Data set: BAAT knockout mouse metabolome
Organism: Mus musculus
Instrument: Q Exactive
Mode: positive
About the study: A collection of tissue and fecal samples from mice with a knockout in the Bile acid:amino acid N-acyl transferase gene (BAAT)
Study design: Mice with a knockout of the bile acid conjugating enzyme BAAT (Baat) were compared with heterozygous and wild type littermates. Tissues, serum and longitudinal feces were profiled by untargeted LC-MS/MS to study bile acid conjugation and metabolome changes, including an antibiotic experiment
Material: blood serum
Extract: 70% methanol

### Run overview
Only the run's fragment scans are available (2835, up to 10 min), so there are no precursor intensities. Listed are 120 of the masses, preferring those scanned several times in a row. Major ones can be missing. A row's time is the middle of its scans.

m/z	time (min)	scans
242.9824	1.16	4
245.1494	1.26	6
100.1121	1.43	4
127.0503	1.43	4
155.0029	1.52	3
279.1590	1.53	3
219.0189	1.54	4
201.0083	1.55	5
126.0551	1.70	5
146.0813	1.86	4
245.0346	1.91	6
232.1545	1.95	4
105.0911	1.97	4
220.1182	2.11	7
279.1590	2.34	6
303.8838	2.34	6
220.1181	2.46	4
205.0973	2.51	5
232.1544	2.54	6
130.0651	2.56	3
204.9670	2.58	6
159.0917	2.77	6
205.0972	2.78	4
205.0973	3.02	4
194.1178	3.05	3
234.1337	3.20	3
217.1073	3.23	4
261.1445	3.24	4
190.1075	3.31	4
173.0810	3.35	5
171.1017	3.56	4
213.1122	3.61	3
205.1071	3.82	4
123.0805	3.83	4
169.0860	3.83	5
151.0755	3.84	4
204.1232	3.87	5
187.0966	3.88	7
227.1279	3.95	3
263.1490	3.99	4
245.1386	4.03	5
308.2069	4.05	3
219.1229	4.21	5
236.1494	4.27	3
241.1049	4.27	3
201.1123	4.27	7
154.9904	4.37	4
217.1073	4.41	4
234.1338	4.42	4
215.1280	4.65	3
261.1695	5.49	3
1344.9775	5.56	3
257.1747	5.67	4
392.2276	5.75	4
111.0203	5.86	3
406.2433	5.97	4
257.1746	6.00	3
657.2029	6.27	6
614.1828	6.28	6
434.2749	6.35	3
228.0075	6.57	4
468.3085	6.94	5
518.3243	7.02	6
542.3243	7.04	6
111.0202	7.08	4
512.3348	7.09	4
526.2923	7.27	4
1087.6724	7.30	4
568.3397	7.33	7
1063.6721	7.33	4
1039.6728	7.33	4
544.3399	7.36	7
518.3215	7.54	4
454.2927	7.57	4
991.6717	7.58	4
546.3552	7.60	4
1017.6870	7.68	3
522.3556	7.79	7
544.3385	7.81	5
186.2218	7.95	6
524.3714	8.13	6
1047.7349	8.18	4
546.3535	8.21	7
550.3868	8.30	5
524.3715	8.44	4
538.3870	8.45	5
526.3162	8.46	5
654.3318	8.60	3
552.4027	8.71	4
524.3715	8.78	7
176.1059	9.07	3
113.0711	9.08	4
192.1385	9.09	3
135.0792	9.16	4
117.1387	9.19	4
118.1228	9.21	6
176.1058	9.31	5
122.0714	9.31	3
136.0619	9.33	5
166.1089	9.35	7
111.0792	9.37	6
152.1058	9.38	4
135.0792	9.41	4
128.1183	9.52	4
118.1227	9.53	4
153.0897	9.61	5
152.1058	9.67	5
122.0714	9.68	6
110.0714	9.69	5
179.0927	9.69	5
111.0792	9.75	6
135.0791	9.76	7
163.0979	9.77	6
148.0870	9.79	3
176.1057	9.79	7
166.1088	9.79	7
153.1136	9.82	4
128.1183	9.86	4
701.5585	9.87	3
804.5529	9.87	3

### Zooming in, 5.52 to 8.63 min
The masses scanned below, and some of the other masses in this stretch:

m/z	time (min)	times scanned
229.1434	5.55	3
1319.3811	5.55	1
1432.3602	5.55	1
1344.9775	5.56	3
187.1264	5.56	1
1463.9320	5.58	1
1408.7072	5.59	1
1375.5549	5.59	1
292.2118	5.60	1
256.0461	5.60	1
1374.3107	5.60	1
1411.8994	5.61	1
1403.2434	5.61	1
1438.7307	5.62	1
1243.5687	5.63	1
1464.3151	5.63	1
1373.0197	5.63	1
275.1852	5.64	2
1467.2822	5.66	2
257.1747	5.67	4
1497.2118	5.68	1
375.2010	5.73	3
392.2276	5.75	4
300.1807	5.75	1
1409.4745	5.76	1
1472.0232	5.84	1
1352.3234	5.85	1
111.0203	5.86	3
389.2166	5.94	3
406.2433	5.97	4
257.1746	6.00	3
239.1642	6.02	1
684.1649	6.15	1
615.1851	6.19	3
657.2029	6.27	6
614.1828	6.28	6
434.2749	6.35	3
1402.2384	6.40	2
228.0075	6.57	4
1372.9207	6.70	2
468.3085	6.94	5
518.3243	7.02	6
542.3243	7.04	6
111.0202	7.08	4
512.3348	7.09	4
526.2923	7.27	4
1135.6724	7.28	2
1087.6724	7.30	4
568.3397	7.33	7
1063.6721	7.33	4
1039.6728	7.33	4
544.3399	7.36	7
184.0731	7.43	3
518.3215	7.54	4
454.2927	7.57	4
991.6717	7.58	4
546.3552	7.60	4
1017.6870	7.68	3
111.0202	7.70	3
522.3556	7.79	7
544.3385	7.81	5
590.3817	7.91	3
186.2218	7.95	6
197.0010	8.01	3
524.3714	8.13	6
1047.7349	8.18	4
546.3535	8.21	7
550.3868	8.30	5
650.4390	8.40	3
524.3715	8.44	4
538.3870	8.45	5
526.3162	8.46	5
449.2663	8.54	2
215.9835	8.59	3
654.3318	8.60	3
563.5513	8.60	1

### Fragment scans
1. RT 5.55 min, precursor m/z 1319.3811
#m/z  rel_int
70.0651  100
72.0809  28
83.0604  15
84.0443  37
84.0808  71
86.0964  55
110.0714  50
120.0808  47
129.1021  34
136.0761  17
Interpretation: By mass alone: 136.0761 C8H10NO+, 129.1021 C6H13N2O+, 110.0714 C5H8N3+, 86.0964 C5H12N+, 84.0808 C5H10N+, 84.0443 C4H6NO+, 83.0604 C4H7N2+, 72.0809 C4H10N+, 70.0651 C4H8N+. Possible markers: 136.0761 (tyrosine immonium), 110.0714 (histidine immonium), 86.0964 (leucine or isoleucine immonium).

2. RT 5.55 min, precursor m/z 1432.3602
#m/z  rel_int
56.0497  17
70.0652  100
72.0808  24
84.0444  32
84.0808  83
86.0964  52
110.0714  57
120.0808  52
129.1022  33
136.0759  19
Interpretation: By mass alone: 136.0759 C8H10NO+, 129.1022 C6H13N2O+, 110.0714 C5H8N3+, 86.0964 C5H12N+, 84.0808 C5H10N+, 84.0444 C4H6NO+, 72.0808 C4H10N+, 70.0652 C4H8N+, 56.0497 C3H6N+. Possible markers: 136.0759 (tyrosine immonium), 110.0714 (histidine immonium), 86.0964 (leucine or isoleucine immonium).

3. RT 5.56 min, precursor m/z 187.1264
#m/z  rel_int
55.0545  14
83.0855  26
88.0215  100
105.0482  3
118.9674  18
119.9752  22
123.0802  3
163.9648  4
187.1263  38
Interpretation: Likely 3-cyclohexyl-1,1-dimethylthiourea, CN(C)C(=S)NC1CCCCC1 (C9H18N2S, [M+H]+).
Chance of each structure for C9H18N2S [M+H]+: 3-cyclohexyl-1,1-dimethylthiourea, CN(C)C(=S)NC1CCCCC1 74%; something else 26%
Peak formulas, by exact mass: m/z 55.0545 C4H7+; m/z 83.0855 C6H11+; m/z 88.0215 C3H6NS+; m/z 187.1263 precursor

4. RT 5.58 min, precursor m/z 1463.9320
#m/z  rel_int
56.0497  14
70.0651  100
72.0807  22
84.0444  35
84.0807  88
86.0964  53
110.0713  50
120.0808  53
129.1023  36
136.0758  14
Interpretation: By mass alone: 136.0758 C8H10NO+, 129.1023 C6H13N2O+, 110.0713 C5H8N3+, 86.0964 C5H12N+, 84.0807 C5H10N+, 84.0444 C4H6NO+, 72.0807 C4H10N+, 70.0651 C4H8N+, 56.0497 C3H6N+. Possible markers: 110.0713 (histidine immonium), 86.0964 (leucine or isoleucine immonium), 84.0807 (lysine or pipecolate immonium).

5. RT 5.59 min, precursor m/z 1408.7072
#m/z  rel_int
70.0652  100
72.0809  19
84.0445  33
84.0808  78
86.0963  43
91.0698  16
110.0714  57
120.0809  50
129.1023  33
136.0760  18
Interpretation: By mass alone: 136.0760 C8H10NO+, 129.1023 C6H13N2O+, 110.0714 C5H8N3+, 86.0963 C5H12N+, 84.0808 C5H10N+, 84.0445 C4H6NO+, 72.0809 C4H10N+, 70.0652 C4H8N+. Possible markers: 136.0760 (tyrosine immonium), 110.0714 (histidine immonium), 86.0963 (leucine or isoleucine immonium).

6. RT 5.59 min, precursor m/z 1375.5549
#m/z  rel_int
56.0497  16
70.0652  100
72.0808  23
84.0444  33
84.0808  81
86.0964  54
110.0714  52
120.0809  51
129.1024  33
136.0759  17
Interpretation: By mass alone: 136.0759 C8H10NO+, 129.1024 C6H13N2O+, 110.0714 C5H8N3+, 86.0964 C5H12N+, 84.0808 C5H10N+, 84.0444 C4H6NO+, 72.0808 C4H10N+, 70.0652 C4H8N+, 56.0497 C3H6N+. Possible markers: 136.0759 (tyrosine immonium), 110.0714 (histidine immonium), 86.0964 (leucine or isoleucine immonium).

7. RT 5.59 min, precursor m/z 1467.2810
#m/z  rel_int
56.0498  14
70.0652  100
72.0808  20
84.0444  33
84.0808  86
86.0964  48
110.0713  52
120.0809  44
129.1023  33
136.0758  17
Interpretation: By mass alone: 136.0758 C8H10NO+, 129.1023 C6H13N2O+, 110.0713 C5H8N3+, 86.0964 C5H12N+, 84.0808 C5H10N+, 84.0444 C4H6NO+, 72.0808 C4H10N+, 70.0652 C4H8N+, 56.0498 C3H6N+. Possible markers: 136.0758 (tyrosine immonium), 110.0713 (histidine immonium), 86.0964 (leucine or isoleucine immonium).

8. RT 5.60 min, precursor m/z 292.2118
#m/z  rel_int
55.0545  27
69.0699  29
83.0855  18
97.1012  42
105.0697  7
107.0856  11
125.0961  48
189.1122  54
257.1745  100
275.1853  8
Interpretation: [M+NH4]+ of C14H26O5; best candidate, uncertain: neopentyl glycol azelate, CC(C)(CO)COC(=O)CCCCCCCC(=O)O.
Chance of each structure for C14H26O5 [M+NH4]+: neopentyl glycol azelate, CC(C)(CO)COC(=O)CCCCCCCC(=O)O 53%; 9-(5-hydroxypentoxy)-9-oxononanoic acid, O=C(O)CCCCCCCC(=O)OCCCCCO 4%; something else 43%
Peak formulas, by exact mass: m/z 55.0545 C4H7+; m/z 69.0699 C5H9+; m/z 83.0855 C6H11+; m/z 97.1012 C7H13+; m/z 105.0697 C8H9+; m/z 107.0856 C8H11+; m/z 125.0961 C8H13O+; m/z 189.1122 C9H17O4+; m/z 257.1745 C14H25O4+; m/z 275.1853 C14H27O5+

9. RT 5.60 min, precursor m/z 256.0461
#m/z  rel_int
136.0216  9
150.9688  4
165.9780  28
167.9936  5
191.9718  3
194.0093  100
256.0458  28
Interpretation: Likely 2-[2-(1,3-benzothiazol-2-ylsulfanyl)ethoxy]ethanol, OCCOCCSc1nc2ccccc2s1 (C11H13NO2S2, [M+H]+).
Chance of each structure for C11H13NO2S2 [M+H]+: 2-[2-(1,3-benzothiazol-2-ylsulfanyl)ethoxy]ethanol, OCCOCCSc1nc2ccccc2s1 79%; something else 21%
Peak formulas, by exact mass: m/z 136.0216 C7H6NS+; m/z 165.9780 C7H4NS2+; m/z 167.9936 C7H6NS2+; m/z 194.0093 C9H8NS2+; m/z 256.0458 precursor

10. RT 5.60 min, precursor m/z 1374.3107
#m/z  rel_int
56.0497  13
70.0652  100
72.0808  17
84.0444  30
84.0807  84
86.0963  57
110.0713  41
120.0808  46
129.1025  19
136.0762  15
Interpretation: By mass alone: 136.0762 C8H10NO+, 129.1025 C6H13N2O+, 110.0713 C5H8N3+, 86.0963 C5H12N+, 84.0807 C5H10N+, 84.0444 C4H6NO+, 72.0808 C4H10N+, 70.0652 C4H8N+, 56.0497 C3H6N+. Possible markers: 110.0713 (histidine immonium), 86.0963 (leucine or isoleucine immonium), 84.0807 (lysine or pipecolate immonium).

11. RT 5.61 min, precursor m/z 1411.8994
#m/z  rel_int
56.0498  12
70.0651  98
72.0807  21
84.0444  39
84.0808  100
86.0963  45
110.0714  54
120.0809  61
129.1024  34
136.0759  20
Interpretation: By mass alone: 136.0759 C8H10NO+, 129.1024 C6H13N2O+, 110.0714 C5H8N3+, 86.0963 C5H12N+, 84.0808 C5H10N+, 84.0444 C4H6NO+, 72.0807 C4H10N+, 70.0651 C4H8N+, 56.0498 C3H6N+. Possible markers: 136.0759 (tyrosine immonium), 110.0714 (histidine immonium), 86.0963 (leucine or isoleucine immonium).

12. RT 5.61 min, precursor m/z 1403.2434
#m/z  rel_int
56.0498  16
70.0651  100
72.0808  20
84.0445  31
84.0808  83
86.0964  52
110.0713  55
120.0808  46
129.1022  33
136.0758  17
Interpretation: By mass alone: 136.0758 C8H10NO+, 129.1022 C6H13N2O+, 110.0713 C5H8N3+, 86.0964 C5H12N+, 84.0808 C5H10N+, 84.0445 C4H6NO+, 72.0808 C4H10N+, 70.0651 C4H8N+, 56.0498 C3H6N+. Possible markers: 136.0758 (tyrosine immonium), 110.0713 (histidine immonium), 86.0964 (leucine or isoleucine immonium).

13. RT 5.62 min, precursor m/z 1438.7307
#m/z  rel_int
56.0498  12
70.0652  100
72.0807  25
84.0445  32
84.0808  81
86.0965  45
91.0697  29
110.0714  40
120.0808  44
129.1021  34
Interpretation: By mass alone: 129.1021 C6H13N2O+, 110.0714 C5H8N3+, 86.0965 C5H12N+, 84.0808 C5H10N+, 84.0445 C4H6NO+, 72.0807 C4H10N+, 70.0652 C4H8N+, 56.0498 C3H6N+. Possible markers: 110.0714 (histidine immonium), 86.0965 (leucine or isoleucine immonium), 84.0808 (lysine or pipecolate immonium).

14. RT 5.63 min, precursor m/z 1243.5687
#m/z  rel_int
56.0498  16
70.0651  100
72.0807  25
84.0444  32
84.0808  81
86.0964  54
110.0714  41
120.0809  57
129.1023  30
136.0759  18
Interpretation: By mass alone: 136.0759 C8H10NO+, 129.1023 C6H13N2O+, 110.0714 C5H8N3+, 86.0964 C5H12N+, 84.0808 C5H10N+, 84.0444 C4H6NO+, 72.0807 C4H10N+, 70.0651 C4H8N+, 56.0498 C3H6N+. Possible markers: 136.0759 (tyrosine immonium), 110.0714 (histidine immonium), 86.0964 (leucine or isoleucine immonium).

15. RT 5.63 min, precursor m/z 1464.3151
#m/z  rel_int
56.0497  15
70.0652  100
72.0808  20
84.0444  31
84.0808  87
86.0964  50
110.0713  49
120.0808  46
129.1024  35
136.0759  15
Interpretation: By mass alone: 136.0759 C8H10NO+, 129.1024 C6H13N2O+, 110.0713 C5H8N3+, 86.0964 C5H12N+, 84.0808 C5H10N+, 84.0444 C4H6NO+, 72.0808 C4H10N+, 70.0652 C4H8N+, 56.0497 C3H6N+. Possible markers: 110.0713 (histidine immonium), 86.0964 (leucine or isoleucine immonium), 84.0808 (lysine or pipecolate immonium).

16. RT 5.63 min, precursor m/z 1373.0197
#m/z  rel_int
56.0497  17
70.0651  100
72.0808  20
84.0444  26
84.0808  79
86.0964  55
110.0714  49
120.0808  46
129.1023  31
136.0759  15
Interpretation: By mass alone: 136.0759 C8H10NO+, 129.1023 C6H13N2O+, 110.0714 C5H8N3+, 86.0964 C5H12N+, 84.0808 C5H10N+, 84.0444 C4H6NO+, 72.0808 C4H10N+, 70.0651 C4H8N+, 56.0497 C3H6N+. Possible markers: 110.0714 (histidine immonium), 86.0964 (leucine or isoleucine immonium), 84.0808 (lysine or pipecolate immonium).

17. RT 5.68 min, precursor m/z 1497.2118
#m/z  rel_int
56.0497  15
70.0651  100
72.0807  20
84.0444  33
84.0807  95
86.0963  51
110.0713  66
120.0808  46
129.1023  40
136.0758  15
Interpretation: By mass alone: 136.0758 C8H10NO+, 129.1023 C6H13N2O+, 110.0713 C5H8N3+, 86.0963 C5H12N+, 84.0807 C5H10N+, 84.0444 C4H6NO+, 72.0807 C4H10N+, 70.0651 C4H8N+, 56.0497 C3H6N+. Possible markers: 136.0758 (tyrosine immonium), 110.0713 (histidine immonium), 86.0963 (leucine or isoleucine immonium).

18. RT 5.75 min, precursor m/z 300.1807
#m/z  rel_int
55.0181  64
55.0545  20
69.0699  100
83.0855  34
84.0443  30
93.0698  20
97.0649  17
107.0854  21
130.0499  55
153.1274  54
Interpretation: Composition C15H26NO5+; not identified further.
Peak formulas, by exact mass: m/z 55.0181 C3H3O+; m/z 55.0545 C4H7+; m/z 69.0699 C5H9+; m/z 83.0855 C6H11+; m/z 84.0443 C4H6NO+; m/z 93.0698 C7H9+; m/z 97.0649 C6H9O+; m/z 107.0854 C8H11+; m/z 130.0499 C5H8NO3+; m/z 153.1274 C10H17O+

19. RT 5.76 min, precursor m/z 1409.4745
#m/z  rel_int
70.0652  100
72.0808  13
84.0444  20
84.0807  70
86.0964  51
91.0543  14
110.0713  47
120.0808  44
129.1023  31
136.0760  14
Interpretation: By mass alone: 136.0760 C8H10NO+, 129.1023 C6H13N2O+, 110.0713 C5H8N3+, 91.0543 C7H7+, 86.0964 C5H12N+, 84.0807 C5H10N+, 84.0444 C4H6NO+, 72.0808 C4H10N+, 70.0652 C4H8N+. Possible markers: 110.0713 (histidine immonium), 86.0964 (leucine or isoleucine immonium), 84.0807 (lysine or pipecolate immonium).

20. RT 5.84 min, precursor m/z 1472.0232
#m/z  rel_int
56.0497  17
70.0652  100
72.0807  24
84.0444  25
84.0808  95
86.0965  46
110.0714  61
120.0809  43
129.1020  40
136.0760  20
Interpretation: By mass alone: 136.0760 C8H10NO+, 129.1020 C6H13N2O+, 110.0714 C5H8N3+, 86.0965 C5H12N+, 84.0808 C5H10N+, 84.0444 C4H6NO+, 72.0807 C4H10N+, 70.0652 C4H8N+, 56.0497 C3H6N+. Possible markers: 136.0760 (tyrosine immonium), 110.0714 (histidine immonium), 86.0965 (leucine or isoleucine immonium).

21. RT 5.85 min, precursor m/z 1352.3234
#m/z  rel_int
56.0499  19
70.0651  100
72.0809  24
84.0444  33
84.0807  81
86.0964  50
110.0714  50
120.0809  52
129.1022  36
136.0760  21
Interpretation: By mass alone: 136.0760 C8H10NO+, 129.1022 C6H13N2O+, 110.0714 C5H8N3+, 86.0964 C5H12N+, 84.0807 C5H10N+, 84.0444 C4H6NO+, 72.0809 C4H10N+, 70.0651 C4H8N+, 56.0499 C3H6N+. Possible markers: 136.0760 (tyrosine immonium), 110.0714 (histidine immonium), 86.0964 (leucine or isoleucine immonium).

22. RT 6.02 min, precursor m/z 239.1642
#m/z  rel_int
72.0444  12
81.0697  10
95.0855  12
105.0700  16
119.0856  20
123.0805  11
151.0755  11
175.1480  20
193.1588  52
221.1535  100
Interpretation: [M+H]+, C14H22O3, CCCCCc1oc(CCC(=O)O)c(C)c1C, 3,4-Dimethyl-5-pentyl-2-furanpropanoic acid [level 2].
Peak formulas, by exact mass: m/z 81.0697 C6H9+; m/z 95.0855 C7H11+; m/z 105.0700 C8H9+; m/z 119.0856 C9H11+; m/z 123.0805 C8H11O+; m/z 151.0755 C9H11O2+; m/z 175.1480 C13H19+; m/z 193.1588 C13H21O+; m/z 221.1535 C14H21O2+

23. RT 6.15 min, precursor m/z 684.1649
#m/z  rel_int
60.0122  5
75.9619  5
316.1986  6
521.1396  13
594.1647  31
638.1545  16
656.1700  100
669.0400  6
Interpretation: Ion C24H27FN9O14+; neutral C24H26FN9O14, RDBE 16; structure open.
Peak formulas, by exact mass: m/z 594.1647 C22H26N8O12+•; m/z 638.1545 C23H26N8O14+•; m/z 656.1700 C23H27FN9O13+

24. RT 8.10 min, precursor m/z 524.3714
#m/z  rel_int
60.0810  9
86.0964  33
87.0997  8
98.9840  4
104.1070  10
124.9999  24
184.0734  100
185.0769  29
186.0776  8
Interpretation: Lipid: LPC 18:0 (C26H54NO7P, [M+H]+). Branching and the place of the chain on the backbone are not determined.
Peak formulas, by exact mass: m/z 60.0810 C3H10N+; m/z 86.0964 C5H12N+; m/z 104.1070 C5H14NO+; m/z 124.9999 C2H6O4P+; m/z 184.0734 C5H15NO4P+

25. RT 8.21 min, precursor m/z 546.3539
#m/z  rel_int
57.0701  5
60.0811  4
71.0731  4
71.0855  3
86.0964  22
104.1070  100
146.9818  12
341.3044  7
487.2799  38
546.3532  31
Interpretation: Comes out with scan 24, and together they fit one molecule, C26H54NO7P, as [M+H]+ there and [M+Na]+ here. So this ion is probably C26H54NNaO7P+.
Peak formulas, by exact mass: m/z 57.0701 C4H9+; m/z 60.0811 C3H10N+; m/z 86.0964 C5H12N+; m/z 104.1070 C5H14NO+; m/z 146.9818 C2H5NaO4P+; m/z 341.3044 C21H41O3+; m/z 487.2799 C23H45NaO7P+; m/z 546.3532 precursor

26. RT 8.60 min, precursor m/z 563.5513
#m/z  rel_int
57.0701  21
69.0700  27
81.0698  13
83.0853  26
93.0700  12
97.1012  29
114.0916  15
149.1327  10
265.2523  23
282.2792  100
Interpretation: Composition C36H71N2O2+; not identified further.
Peak formulas, by exact mass: m/z 57.0701 C4H9+; m/z 69.0700 C5H9+; m/z 81.0698 C6H9+; m/z 83.0853 C6H11+; m/z 93.0700 C7H9+; m/z 97.1012 C7H13+; m/z 114.0916 C6H12NO+; m/z 149.1327 C11H17+; m/z 265.2523 C18H33O+; m/z 282.2792 C18H36NO+

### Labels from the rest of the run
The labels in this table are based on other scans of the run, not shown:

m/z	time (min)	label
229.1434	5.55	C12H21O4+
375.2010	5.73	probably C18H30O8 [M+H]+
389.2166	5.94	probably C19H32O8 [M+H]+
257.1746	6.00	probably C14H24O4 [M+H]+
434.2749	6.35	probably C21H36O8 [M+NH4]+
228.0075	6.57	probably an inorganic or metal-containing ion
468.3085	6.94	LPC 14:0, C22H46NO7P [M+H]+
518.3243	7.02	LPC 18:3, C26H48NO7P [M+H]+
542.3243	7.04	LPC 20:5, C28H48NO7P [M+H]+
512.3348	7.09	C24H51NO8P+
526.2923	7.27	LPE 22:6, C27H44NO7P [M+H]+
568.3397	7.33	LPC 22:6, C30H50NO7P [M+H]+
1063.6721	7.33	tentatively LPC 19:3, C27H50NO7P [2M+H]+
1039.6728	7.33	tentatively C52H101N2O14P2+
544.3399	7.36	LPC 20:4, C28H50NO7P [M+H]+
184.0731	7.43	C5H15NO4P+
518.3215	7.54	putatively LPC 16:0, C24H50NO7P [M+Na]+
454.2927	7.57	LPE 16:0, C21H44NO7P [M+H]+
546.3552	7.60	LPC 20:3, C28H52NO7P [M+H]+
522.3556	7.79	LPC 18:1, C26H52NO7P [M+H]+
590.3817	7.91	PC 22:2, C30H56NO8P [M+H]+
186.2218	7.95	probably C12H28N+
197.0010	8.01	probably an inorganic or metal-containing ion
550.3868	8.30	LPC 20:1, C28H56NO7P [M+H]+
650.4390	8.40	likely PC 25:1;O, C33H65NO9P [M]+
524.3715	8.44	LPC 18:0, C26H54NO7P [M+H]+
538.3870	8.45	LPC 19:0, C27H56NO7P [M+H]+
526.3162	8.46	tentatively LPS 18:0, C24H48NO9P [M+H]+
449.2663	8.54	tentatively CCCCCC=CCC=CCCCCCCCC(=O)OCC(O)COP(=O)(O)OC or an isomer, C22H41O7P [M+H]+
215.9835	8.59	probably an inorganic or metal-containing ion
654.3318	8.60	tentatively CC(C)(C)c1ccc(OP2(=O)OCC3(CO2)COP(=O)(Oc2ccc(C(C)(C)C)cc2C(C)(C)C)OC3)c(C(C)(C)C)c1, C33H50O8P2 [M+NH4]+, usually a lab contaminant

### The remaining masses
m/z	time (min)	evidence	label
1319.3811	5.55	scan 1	unlabelled
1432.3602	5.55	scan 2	unlabelled
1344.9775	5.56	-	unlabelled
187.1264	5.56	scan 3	likely 3-cyclohexyl-1,1-dimethylthiourea, C9H18N2S [M+H]+
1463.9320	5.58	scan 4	unlabelled
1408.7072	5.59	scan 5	unlabelled
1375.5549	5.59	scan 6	unlabelled
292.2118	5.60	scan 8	tentatively neopentyl glycol azelate, C14H26O5 [M+NH4]+, usually a lab contaminant
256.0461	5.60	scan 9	likely 2-[2-(1,3-benzothiazol-2-ylsulfanyl)ethoxy]ethanol, C11H13NO2S2 [M+H]+, usually a lab contaminant
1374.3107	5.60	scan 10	unlabelled
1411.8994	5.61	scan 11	unlabelled
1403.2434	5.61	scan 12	unlabelled
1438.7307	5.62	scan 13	unlabelled
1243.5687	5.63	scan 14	unlabelled
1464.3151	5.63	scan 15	unlabelled
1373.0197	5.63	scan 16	unlabelled
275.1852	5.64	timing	probably [M+H]+ of the molecule that gives 292.2118 (tentatively neopentyl glycol azelate), usually a lab contaminant
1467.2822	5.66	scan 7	unlabelled
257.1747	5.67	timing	probably [M+H-H2O]+ of the molecule that gives 292.2118 (tentatively neopentyl glycol azelate), usually a lab contaminant
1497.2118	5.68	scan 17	unlabelled
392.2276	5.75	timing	probably [M+NH4]+ of the molecule that gives 375.2010 (C18H30O8)
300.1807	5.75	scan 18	C15H26NO5+
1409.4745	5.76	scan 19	unlabelled
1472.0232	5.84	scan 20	unlabelled
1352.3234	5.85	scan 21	unlabelled
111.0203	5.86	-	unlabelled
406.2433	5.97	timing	probably [M+NH4]+ of the molecule that gives 389.2166 (C19H32O8)
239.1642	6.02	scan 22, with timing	putatively 3,4-Dimethyl-5-pentyl-2-furanpropanoic acid, C14H22O3 [M+H]+, though it may just be [M+H-H2O]+ of the molecule that gives 257.1746 (C14H24O4)
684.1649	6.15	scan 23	C24H27FN9O14+
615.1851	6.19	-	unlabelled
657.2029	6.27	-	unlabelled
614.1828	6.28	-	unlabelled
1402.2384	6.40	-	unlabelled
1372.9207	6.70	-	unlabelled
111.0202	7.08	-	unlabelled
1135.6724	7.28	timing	probably [2M+H]+ of the molecule that gives 568.3397 (LPC 22:6)
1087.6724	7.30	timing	probably [2M+H]+ of the molecule that gives 544.3399 (LPC 20:4)
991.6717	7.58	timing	probably [2M+H]+ of the molecule that gives 518.3215 (putatively LPC 16:0)
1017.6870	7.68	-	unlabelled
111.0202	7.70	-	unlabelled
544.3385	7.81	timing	probably [M+Na]+ of the molecule that gives 522.3556 (LPC 18:1)
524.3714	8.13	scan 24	LPC 18:0, C26H54NO7P [M+H]+
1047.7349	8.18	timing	probably [2M+H]+ of the molecule that gives 524.3714 (LPC 18:0)
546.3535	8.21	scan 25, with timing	probably [M+Na]+ of the molecule that gives 524.3714 (LPC 18:0)
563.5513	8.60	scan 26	C36H71N2O2+

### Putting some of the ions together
- At 5.60 min, 3 masses probably come from one molecule, tentatively neopentyl glycol azelate (C14H26O5), usually a lab contaminant: 292.2118 [M+NH4]+, 275.1852 [M+H]+ and 257.1747 [M+H-H2O]+.
- At 5.73 min, 2 masses probably come from one molecule, C18H30O8: 375.2010 [M+H]+ and 392.2276 [M+NH4]+.
- At 5.94 min, 2 masses probably come from one molecule, C19H32O8: 389.2166 [M+H]+ and 406.2433 [M+NH4]+.
- At 7.33 min, 2 masses probably come from one molecule, LPC 22:6 (C30H50NO7P): 568.3397 [M+H]+ and 1135.6724 [2M+H]+.
- At 7.36 min, 2 masses probably come from one molecule, LPC 20:4 (C28H50NO7P): 544.3399 [M+H]+ and 1087.6724 [2M+H]+.
- At 7.54 min, 2 masses probably come from one molecule, putatively LPC 16:0 (C24H50NO7P): 518.3215 [M+Na]+ and 991.6717 [2M+H]+.
- At 7.79 min, 2 masses probably come from one molecule, LPC 18:1 (C26H52NO7P): 522.3556 [M+H]+ and 544.3385 [M+Na]+.
- At 8.13 min, 3 masses probably come from one molecule, LPC 18:0 (C26H54NO7P): 524.3714 [M+H]+, 546.3535 [M+Na]+ and 1047.7349 [2M+H]+.